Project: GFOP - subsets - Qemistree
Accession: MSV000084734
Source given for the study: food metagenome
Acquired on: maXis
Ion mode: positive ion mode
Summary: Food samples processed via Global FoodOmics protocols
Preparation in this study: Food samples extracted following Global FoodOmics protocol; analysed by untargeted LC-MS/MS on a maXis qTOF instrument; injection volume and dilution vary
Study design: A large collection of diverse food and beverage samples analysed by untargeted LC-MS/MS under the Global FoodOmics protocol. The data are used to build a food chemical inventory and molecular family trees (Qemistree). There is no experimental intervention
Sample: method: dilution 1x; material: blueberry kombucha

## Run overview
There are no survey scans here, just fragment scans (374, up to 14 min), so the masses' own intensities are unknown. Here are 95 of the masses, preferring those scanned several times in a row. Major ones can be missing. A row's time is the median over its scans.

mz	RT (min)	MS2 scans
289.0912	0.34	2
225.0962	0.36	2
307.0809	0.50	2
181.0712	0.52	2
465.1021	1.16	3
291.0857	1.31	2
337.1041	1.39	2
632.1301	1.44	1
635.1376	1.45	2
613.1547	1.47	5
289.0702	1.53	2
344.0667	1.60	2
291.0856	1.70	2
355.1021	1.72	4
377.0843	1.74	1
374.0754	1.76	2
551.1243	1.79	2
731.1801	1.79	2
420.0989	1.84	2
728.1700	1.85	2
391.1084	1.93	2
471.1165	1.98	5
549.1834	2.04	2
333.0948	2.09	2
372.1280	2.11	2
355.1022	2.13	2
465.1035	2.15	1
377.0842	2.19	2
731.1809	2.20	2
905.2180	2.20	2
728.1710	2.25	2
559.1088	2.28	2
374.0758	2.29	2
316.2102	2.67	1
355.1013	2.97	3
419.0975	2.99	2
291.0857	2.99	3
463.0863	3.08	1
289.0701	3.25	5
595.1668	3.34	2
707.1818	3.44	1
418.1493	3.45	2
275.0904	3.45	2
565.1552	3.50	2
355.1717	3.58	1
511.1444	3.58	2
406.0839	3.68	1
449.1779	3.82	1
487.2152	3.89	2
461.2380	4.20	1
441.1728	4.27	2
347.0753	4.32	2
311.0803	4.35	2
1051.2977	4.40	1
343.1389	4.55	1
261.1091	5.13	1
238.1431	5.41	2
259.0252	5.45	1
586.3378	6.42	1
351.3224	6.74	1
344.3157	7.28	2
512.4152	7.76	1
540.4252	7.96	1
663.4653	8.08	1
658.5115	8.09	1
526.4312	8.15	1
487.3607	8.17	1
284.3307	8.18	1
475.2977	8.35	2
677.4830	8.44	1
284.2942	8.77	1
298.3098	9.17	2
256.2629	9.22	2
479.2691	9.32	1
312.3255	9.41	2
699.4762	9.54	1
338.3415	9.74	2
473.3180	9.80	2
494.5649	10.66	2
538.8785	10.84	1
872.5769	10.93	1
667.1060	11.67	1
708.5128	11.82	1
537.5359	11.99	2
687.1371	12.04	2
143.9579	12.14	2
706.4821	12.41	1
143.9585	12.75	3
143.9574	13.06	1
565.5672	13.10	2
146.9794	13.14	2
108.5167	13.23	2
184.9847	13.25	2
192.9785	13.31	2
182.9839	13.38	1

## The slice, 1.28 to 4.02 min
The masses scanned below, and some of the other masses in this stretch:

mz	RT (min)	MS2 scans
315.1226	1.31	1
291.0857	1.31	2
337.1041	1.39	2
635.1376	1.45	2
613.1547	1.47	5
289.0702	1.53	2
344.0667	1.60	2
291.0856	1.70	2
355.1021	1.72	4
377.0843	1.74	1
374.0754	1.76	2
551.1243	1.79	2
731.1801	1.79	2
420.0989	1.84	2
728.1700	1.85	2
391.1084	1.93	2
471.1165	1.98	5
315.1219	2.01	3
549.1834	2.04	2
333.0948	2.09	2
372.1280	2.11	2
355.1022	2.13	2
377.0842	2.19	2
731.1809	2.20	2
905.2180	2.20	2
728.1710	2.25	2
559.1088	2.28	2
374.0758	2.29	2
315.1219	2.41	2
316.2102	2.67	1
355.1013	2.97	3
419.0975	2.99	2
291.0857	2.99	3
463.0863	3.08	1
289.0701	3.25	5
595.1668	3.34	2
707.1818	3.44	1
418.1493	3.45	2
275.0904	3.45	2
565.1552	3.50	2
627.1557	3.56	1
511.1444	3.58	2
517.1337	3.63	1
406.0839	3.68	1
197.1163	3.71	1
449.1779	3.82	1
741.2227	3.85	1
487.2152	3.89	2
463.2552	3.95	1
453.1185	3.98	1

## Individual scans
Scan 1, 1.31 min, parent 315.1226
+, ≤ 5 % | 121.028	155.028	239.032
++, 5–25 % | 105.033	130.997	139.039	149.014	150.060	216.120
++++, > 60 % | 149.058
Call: [M+H]+ of C18H18O5; best candidate, uncertain: Diethylene glycol dibenzoate, O=C(OCCOCCOC(=O)c1ccccc1)c1ccccc1.
Fragment ions:
149.058 C9H9O2+
139.039 C7H7O3+
130.997 C4H3O5+
105.033 C7H5O+
Structure candidates for C18H18O5 [M+H]+, most likely first:
67% Diethylene glycol dibenzoate, O=C(OCCOCCOC(=O)c1ccccc1)c1ccccc1
33% none of these

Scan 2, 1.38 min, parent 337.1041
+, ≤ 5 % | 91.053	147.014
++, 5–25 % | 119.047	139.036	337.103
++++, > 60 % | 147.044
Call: [M+Na]+ of C18H18O5, probably Diethylene glycol dibenzoate, O=C(OCCOCCOC(=O)c1ccccc1)c1ccccc1. Another ion of the same compound would help confirm this.
Fragment ions:
337.103 precursor
147.044 C9H7O2+
139.036 C5H8NaO3+
119.047 C6H8NaO+

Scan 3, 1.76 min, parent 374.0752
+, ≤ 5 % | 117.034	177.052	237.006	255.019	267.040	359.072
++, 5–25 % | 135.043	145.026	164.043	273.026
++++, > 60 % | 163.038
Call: Not annotated.

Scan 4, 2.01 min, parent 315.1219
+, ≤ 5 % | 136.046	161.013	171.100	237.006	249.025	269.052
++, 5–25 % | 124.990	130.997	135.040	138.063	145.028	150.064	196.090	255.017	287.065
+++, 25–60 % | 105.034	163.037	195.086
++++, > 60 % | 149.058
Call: [M+H]+ of C18H18O5; best candidate, uncertain: Diethylene glycol dibenzoate, O=C(OCCOCCOC(=O)c1ccccc1)c1ccccc1.
Fragment ions:
163.037 C9H7O3+
149.058 C9H9O2+
145.028 C9H5O2+
130.997 C4H3O5+
105.034 C7H5O+
Structure candidates for C18H18O5 [M+H]+, most likely first:
60% Diethylene glycol dibenzoate, O=C(OCCOCCOC(=O)c1ccccc1)c1ccccc1
40% none of these

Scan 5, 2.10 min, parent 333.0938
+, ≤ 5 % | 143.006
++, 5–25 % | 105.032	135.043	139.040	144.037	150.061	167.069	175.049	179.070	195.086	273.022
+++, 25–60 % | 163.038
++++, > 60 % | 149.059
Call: No confident match or formula.

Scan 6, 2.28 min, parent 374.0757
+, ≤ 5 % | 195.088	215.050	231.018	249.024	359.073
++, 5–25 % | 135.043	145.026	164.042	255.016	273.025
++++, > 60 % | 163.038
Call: Not annotated.

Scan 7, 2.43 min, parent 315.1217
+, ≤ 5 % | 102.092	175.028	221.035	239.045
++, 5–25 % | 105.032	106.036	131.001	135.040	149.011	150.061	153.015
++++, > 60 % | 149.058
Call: [M+H]+ of C18H18O5; best candidate, uncertain: Diethylene glycol dibenzoate, O=C(OCCOCCOC(=O)c1ccccc1)c1ccccc1.
Fragment ions:
149.058 C9H9O2+
105.032 C7H5O+
Structure candidates for C18H18O5 [M+H]+, most likely first:
67% Diethylene glycol dibenzoate, O=C(OCCOCCOC(=O)c1ccccc1)c1ccccc1
33% none of these

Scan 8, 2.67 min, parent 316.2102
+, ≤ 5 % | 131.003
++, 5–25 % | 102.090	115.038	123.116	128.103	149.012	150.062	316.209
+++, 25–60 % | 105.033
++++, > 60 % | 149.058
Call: Low-mass fragments fit 123.116 C9H15+, 115.038 C5H7O3+.

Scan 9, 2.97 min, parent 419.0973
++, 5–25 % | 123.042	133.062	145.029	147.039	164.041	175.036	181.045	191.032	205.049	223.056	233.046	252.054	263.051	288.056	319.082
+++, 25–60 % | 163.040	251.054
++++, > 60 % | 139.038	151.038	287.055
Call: Best ion formula, uncertain: C20H19O10+.
Fragment ions:
287.055 C15H11O6+
251.054 C12H11O6+
205.049 C11H9O4+
191.032 C10H7O4+
175.036 C10H7O3+
151.038 C8H7O3+
145.029 C9H5O2+
139.038 C7H7O3+
123.042 C7H7O2+

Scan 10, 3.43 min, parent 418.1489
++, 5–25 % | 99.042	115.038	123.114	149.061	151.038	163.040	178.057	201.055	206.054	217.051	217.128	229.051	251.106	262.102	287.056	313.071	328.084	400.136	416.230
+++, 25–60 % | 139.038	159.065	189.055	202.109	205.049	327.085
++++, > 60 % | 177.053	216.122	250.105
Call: Likely CCN1C(=O)CCC1c1c(O)cc(O)c2c1OC(c1cc(O)c(O)c(O)c1)C(O)C2 or a close isomer (C21H23NO8, [M+H]+). Likely class: Flavonoids.
Fragment ions:
400.136 C21H22NO7+ (H2O lost)
327.085 C18H15O6+ (C3H9NO2 lost)
250.105 C13H16NO4+
216.122 C10H18NO4+
205.049 C11H9O4+
201.055 C12H9O3+
177.053 C10H9O3+
159.065 C7H11O4+
151.038 C8H7O3+
139.038 C7H7O3+
115.038 C5H7O3+
Structure candidates for C21H23NO8 [M+H]+, most likely first:
30% CCN1C(=O)CCC1c1c(O)cc(O)c2c1OC(c1cc(O)c(O)c(O)c1)C(O)C2
70% none of these

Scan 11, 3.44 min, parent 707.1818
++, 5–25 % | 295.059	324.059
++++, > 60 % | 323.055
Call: Best ion formula, uncertain: C32H35O18+.
Fragment ions:
323.055 C18H11O6+
295.059 C17H11O5+

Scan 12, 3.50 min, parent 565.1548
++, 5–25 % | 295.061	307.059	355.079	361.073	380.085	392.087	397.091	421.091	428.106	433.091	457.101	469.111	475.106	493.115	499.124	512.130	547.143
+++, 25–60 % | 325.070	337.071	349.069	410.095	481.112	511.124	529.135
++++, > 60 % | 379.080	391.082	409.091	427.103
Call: Ion formula C26H29O14+; adduct and structure open.
Fragment ions:
547.143 C26H27O13+ (H2O lost)
529.135 C26H25O12+ (2 H2O lost)
511.124 C26H23O11+ (3 H2O lost)
499.124 C25H23O11+
481.112 C25H21O10+
475.106 C19H23O14+ (C7H6 lost)
469.111 C24H21O10+
433.091 C24H17O8+
421.091 C23H17O8+
397.091 C21H17O8+
391.082 C15H19O12+
361.073 C14H17O11+
355.079 C19H15O7+
337.071 C19H13O6+
325.070 C18H13O6+
307.059 C18H11O5+
295.061 C17H11O5+

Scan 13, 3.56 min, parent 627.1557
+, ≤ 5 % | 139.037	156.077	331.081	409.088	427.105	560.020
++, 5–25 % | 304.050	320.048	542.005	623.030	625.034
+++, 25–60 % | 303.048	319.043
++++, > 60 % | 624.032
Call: Ion formula C27H31O17+; adduct and structure open. Much of the strong signal is not assigned to this ion.

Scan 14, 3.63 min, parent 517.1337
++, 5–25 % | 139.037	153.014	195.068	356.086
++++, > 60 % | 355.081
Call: Best ion formula, uncertain: C25H25O12+.
Fragment ions:
355.081 C19H15O7+
Structure candidates for C25H24O12 [M+H]+, most likely first:
42% COc1cc(-c2oc3cc(=O)cc4occc(c2OC2OC(CO)C(O)C(O)C2O)c43)cc(OC)c1O
3% COC(=O)c1oc2cc(OC3OC(CO)C(O)C(O)C3O)ccc2c(=O)c1-c1ccc2c(c1)OCCO2
55% none of these

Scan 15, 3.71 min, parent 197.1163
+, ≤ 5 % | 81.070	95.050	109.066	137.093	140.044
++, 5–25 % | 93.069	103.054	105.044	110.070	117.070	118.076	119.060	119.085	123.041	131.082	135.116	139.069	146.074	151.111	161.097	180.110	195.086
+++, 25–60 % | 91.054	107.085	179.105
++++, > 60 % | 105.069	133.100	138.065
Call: [M+H]+ of C11H16O3, probably Loliolide, CC1(C)CC(O)CC2(C)OC(=O)C=C12.
Fragment ions:
179.105 C11H15O2+ (H2O lost)
151.111 C10H15O+ (CH2O2 lost)
135.116 C10H15+ (CH2O3 lost)
133.100 C10H13+ (CH2O2 + H2O lost)
119.085 C9H11+ (C2H6O3 lost)
107.085 C8H11+ (C3H6O3 lost)
105.069 C8H9+ (C3H8O3 lost)
103.054 C8H7+
95.050 C6H7O+
93.069 C7H9+
91.054 C7H7+
81.070 C6H9+
Structure candidates for C11H16O3 [M+H]+, most likely first:
85% Loliolide, CC1(C)CC(O)CC2(C)OC(=O)C=C12
15% none of these

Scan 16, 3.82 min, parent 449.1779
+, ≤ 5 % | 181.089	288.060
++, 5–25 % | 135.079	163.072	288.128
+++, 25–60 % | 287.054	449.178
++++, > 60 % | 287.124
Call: C21H30NaO9+; most likely C21H30O9 as [M+Na]+. No structure assigned.
Fragment ions:
449.178 precursor
287.124 C15H20NaO4+
163.072 C8H12NaO2+
135.079 C9H11O+

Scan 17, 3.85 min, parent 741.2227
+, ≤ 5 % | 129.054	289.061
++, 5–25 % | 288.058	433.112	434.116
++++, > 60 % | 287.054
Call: C33H41O19+; most likely C33H40O19 as [M+H]+. No structure assigned. Likely class: Flavonoids.
Fragment ions:
433.112 C21H21O10+
287.054 C15H11O6+
129.054 C6H9O3+
Structure candidates for C33H40O19 [M+H]+, most likely first:
13% CC1OC(Oc2cc(O)c3c(=O)c(OC4OC(C)C(O)C(O)C4OC4OC(CO)C(O)C(O)C4O)c(-c4ccc(O)cc4)oc3c2)C(O)C(O)C1O
13% CC1OC(Oc2cc(O)c3c(=O)c(OC4OC(C)C(OC5OC(CO)C(O)C(O)C5O)C(O)C4O)c(-c4ccc(O)cc4)oc3c2)C(O)C(O)C1O
8% Kaempferol-3-Glucoside-2''-Rhamnoside-7-Rhamnoside, CC1OC(Oc2cc(O)c3c(=O)c(OC4OC(CO)C(O)C(O)C4OC4OC(C)C(O)C(O)C4O)c(-c4ccc(O)cc4)oc3c2)C(O)C(O)C1O
8% CC1OC(Oc2c(-c3ccc(O)cc3)oc3cc(OC4OC(CO)C(O)C(O)C4OC4OC(C)C(O)C(O)C4O)cc(O)c3c2=O)C(O)C(O)C1O
58% none of these

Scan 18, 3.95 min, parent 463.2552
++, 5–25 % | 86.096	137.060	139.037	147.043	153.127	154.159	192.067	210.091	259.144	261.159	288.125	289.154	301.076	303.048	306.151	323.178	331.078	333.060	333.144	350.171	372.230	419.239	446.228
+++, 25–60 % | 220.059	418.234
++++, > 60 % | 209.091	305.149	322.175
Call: C23H35N4O6+; most likely C23H34N4O6 as [M+H]+. No structure assigned. This scan alone may not settle the call.
Fragment ions:
446.228 C23H32N3O6+ (NH3 lost)
418.234 C22H32N3O5+ (CH3NO lost)
322.175 C16H24N3O4+
305.149 C16H21N2O4+
289.154 C16H21N2O3+
261.159 C15H21N2O2+
259.144 C15H19N2O2+
220.059 C11H10NO4+
210.091 C14H12NO+
209.091 C10H13N2O3+
154.159 C10H20N+
153.127 C10H17O+
147.043 C9H7O2+
137.060 C8H9O2+
86.096 C5H12N+
Structure candidates for C23H34N4O6 [M+H]+, most likely first:
6% CCC(C)C(NC(=O)C(Cc1ccccc1)NC(=O)C(N)CO)C(=O)N1CCCC1C(=O)O (in silico)
4% CC(C)CC(NC(=O)C(Cc1ccccc1)NC(=O)C(N)CO)C(=O)N1CCCC1C(=O)O (in silico)
90% none of these

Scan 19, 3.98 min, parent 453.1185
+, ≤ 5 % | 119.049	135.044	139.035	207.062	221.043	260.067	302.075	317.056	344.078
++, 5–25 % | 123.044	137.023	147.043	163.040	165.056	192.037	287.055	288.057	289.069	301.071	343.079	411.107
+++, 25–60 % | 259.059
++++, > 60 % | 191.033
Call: [M+H]+ of C24H20O9; best candidate, uncertain: Cinchonain-Ib, O=C1CC(c2ccc(O)c(O)c2)c2c(cc(O)c3c2OC(c2ccc(O)c(O)c2)C(O)C3)O1. Likely class: Flavonoids.
Fragment ions:
411.107 C22H19O8+ (C2H2O lost)
343.079 C18H15O7+
301.071 C16H13O6+
289.069 C15H13O6+
287.055 C15H11O6+
259.059 C14H11O5+
221.043 C11H9O5+
191.033 C10H7O4+
147.043 C9H7O2+
137.023 C7H5O3+
123.044 C7H7O2+
Structure candidates for C24H20O9 [M+H]+, most likely first:
65% Cinchonain-Ib, O=C1CC(c2ccc(O)c(O)c2)c2c(cc(O)c3c2OC(c2ccc(O)c(O)c2)C(O)C3)O1
5% cinchonain Id, O=C1CC(c2ccc(O)c(O)c2)c2c(O)cc3c(c2O1)CC(O)C(c1ccc(O)c(O)c1)O3
4% O=C1CC(c2ccc(O)c(O)c2)c2c(cc3c(c2O)CC(O)C(c2ccc(O)c(O)c2)O3)O1
26% none of these

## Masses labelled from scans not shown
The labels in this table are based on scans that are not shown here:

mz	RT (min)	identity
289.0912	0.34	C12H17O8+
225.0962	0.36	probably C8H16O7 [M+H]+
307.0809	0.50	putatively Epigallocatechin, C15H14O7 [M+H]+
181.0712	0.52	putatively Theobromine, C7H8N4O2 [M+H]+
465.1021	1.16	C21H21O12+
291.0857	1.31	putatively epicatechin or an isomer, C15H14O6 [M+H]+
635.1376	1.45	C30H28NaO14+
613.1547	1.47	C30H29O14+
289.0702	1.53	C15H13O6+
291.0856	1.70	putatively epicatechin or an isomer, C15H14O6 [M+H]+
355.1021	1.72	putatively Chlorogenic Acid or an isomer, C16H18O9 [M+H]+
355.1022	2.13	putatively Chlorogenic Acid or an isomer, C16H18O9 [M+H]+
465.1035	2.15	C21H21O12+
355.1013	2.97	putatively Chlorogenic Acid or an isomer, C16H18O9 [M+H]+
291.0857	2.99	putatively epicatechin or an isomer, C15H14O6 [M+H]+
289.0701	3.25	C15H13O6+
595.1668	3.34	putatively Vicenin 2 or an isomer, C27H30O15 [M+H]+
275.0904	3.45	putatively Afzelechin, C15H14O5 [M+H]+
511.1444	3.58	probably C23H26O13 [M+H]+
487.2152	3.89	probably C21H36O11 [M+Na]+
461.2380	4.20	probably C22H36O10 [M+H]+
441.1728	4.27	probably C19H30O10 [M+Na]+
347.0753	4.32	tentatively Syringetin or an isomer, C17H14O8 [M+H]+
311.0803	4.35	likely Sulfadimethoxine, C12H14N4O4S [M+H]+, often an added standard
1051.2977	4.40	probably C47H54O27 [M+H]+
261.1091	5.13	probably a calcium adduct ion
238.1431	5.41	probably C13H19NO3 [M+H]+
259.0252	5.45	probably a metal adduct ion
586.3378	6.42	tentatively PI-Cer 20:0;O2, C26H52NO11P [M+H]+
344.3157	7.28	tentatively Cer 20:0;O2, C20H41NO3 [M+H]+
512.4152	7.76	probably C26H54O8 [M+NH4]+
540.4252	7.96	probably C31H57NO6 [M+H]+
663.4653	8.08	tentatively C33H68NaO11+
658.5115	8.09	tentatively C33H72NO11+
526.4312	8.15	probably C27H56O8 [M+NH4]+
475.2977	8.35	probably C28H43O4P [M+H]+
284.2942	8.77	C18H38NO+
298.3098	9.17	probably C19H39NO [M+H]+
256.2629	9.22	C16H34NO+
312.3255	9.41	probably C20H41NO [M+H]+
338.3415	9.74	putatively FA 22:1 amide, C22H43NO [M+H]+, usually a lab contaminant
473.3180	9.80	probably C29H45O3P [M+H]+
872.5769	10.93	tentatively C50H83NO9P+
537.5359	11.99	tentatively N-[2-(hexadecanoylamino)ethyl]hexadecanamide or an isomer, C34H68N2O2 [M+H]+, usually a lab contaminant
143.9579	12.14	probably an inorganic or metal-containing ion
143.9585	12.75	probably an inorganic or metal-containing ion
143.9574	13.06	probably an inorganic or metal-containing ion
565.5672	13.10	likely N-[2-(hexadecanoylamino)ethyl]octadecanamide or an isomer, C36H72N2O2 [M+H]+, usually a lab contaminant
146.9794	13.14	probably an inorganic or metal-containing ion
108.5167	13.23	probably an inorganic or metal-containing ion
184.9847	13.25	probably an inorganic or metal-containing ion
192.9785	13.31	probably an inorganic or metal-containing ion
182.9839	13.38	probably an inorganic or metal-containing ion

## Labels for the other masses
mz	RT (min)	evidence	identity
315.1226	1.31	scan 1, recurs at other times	tentatively Diethylene glycol dibenzoate, C18H18O5 [M+H]+, usually a lab contaminant (perhaps background, or a peak's tail)
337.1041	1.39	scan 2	likely Diethylene glycol dibenzoate, C18H18O5 [M+Na]+, usually a lab contaminant
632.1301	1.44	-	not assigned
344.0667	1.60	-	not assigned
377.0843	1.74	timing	probably [M+Na]+ of the molecule that gives 355.1021 (putatively Chlorogenic Acid or an isomer)
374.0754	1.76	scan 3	not assigned
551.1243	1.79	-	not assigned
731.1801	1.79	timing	probably [2M+Na]+ of the molecule that gives 355.1021 (putatively Chlorogenic Acid or an isomer)
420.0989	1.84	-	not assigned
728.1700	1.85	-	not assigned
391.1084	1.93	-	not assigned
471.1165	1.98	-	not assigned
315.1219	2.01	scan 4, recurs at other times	tentatively Diethylene glycol dibenzoate, C18H18O5 [M+H]+, usually a lab contaminant (perhaps background, or a peak's tail)
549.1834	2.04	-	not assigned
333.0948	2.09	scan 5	not assigned
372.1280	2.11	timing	probably [M+NH4]+ of the molecule that gives 355.1022 (putatively Chlorogenic Acid or an isomer)
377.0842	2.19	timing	probably [M+Na]+ of the molecule that gives 355.1022 (putatively Chlorogenic Acid or an isomer)
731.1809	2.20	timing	probably [2M+Na]+ of the molecule that gives 355.1022 (putatively Chlorogenic Acid or an isomer)
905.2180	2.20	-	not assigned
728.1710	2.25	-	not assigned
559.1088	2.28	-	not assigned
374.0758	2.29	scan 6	not assigned
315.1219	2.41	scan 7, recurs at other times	tentatively Diethylene glycol dibenzoate, C18H18O5 [M+H]+, usually a lab contaminant (perhaps background, or a peak's tail)
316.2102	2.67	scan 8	not assigned
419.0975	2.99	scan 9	tentatively C20H19O10+
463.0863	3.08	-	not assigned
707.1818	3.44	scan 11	tentatively C32H35O18+
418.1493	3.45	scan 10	likely CCN1C(=O)CCC1c1c(O)cc(O)c2c1OC(c1cc(O)c(O)c(O)c1)C(O)C2 or an isomer, C21H23NO8 [M+H]+
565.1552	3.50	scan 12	C26H29O14+
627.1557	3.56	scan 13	probably C27H31O17+ (the spectrum may be mixed)
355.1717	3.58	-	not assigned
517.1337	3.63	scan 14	tentatively C25H25O12+
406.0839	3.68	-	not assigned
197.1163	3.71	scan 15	likely Loliolide, C11H16O3 [M+H]+
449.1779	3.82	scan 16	probably C21H30O9 [M+Na]+
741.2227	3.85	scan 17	probably C33H40O19 [M+H]+
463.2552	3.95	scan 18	probably C23H34N4O6 [M+H]+
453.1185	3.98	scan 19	tentatively Cinchonain-Ib, C24H20O9 [M+H]+
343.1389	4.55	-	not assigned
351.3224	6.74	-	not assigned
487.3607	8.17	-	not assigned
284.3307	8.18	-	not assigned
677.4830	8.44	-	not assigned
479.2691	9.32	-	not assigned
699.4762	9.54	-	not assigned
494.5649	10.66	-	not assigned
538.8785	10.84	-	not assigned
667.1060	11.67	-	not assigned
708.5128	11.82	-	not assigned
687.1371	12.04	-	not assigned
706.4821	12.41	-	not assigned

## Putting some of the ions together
- At 1.72 min, 3 masses probably come from one molecule, putatively Chlorogenic Acid or an isomer (C16H18O9): 355.1021 [M+H]+, 377.0843 [M+Na]+ and 731.1801 [2M+Na]+.
- At 2.13 min, 4 masses probably come from one molecule, putatively Chlorogenic Acid or an isomer (C16H18O9): 355.1022 [M+H]+, 377.0842 [M+Na]+, 372.1280 [M+NH4]+ and 731.1809 [2M+Na]+.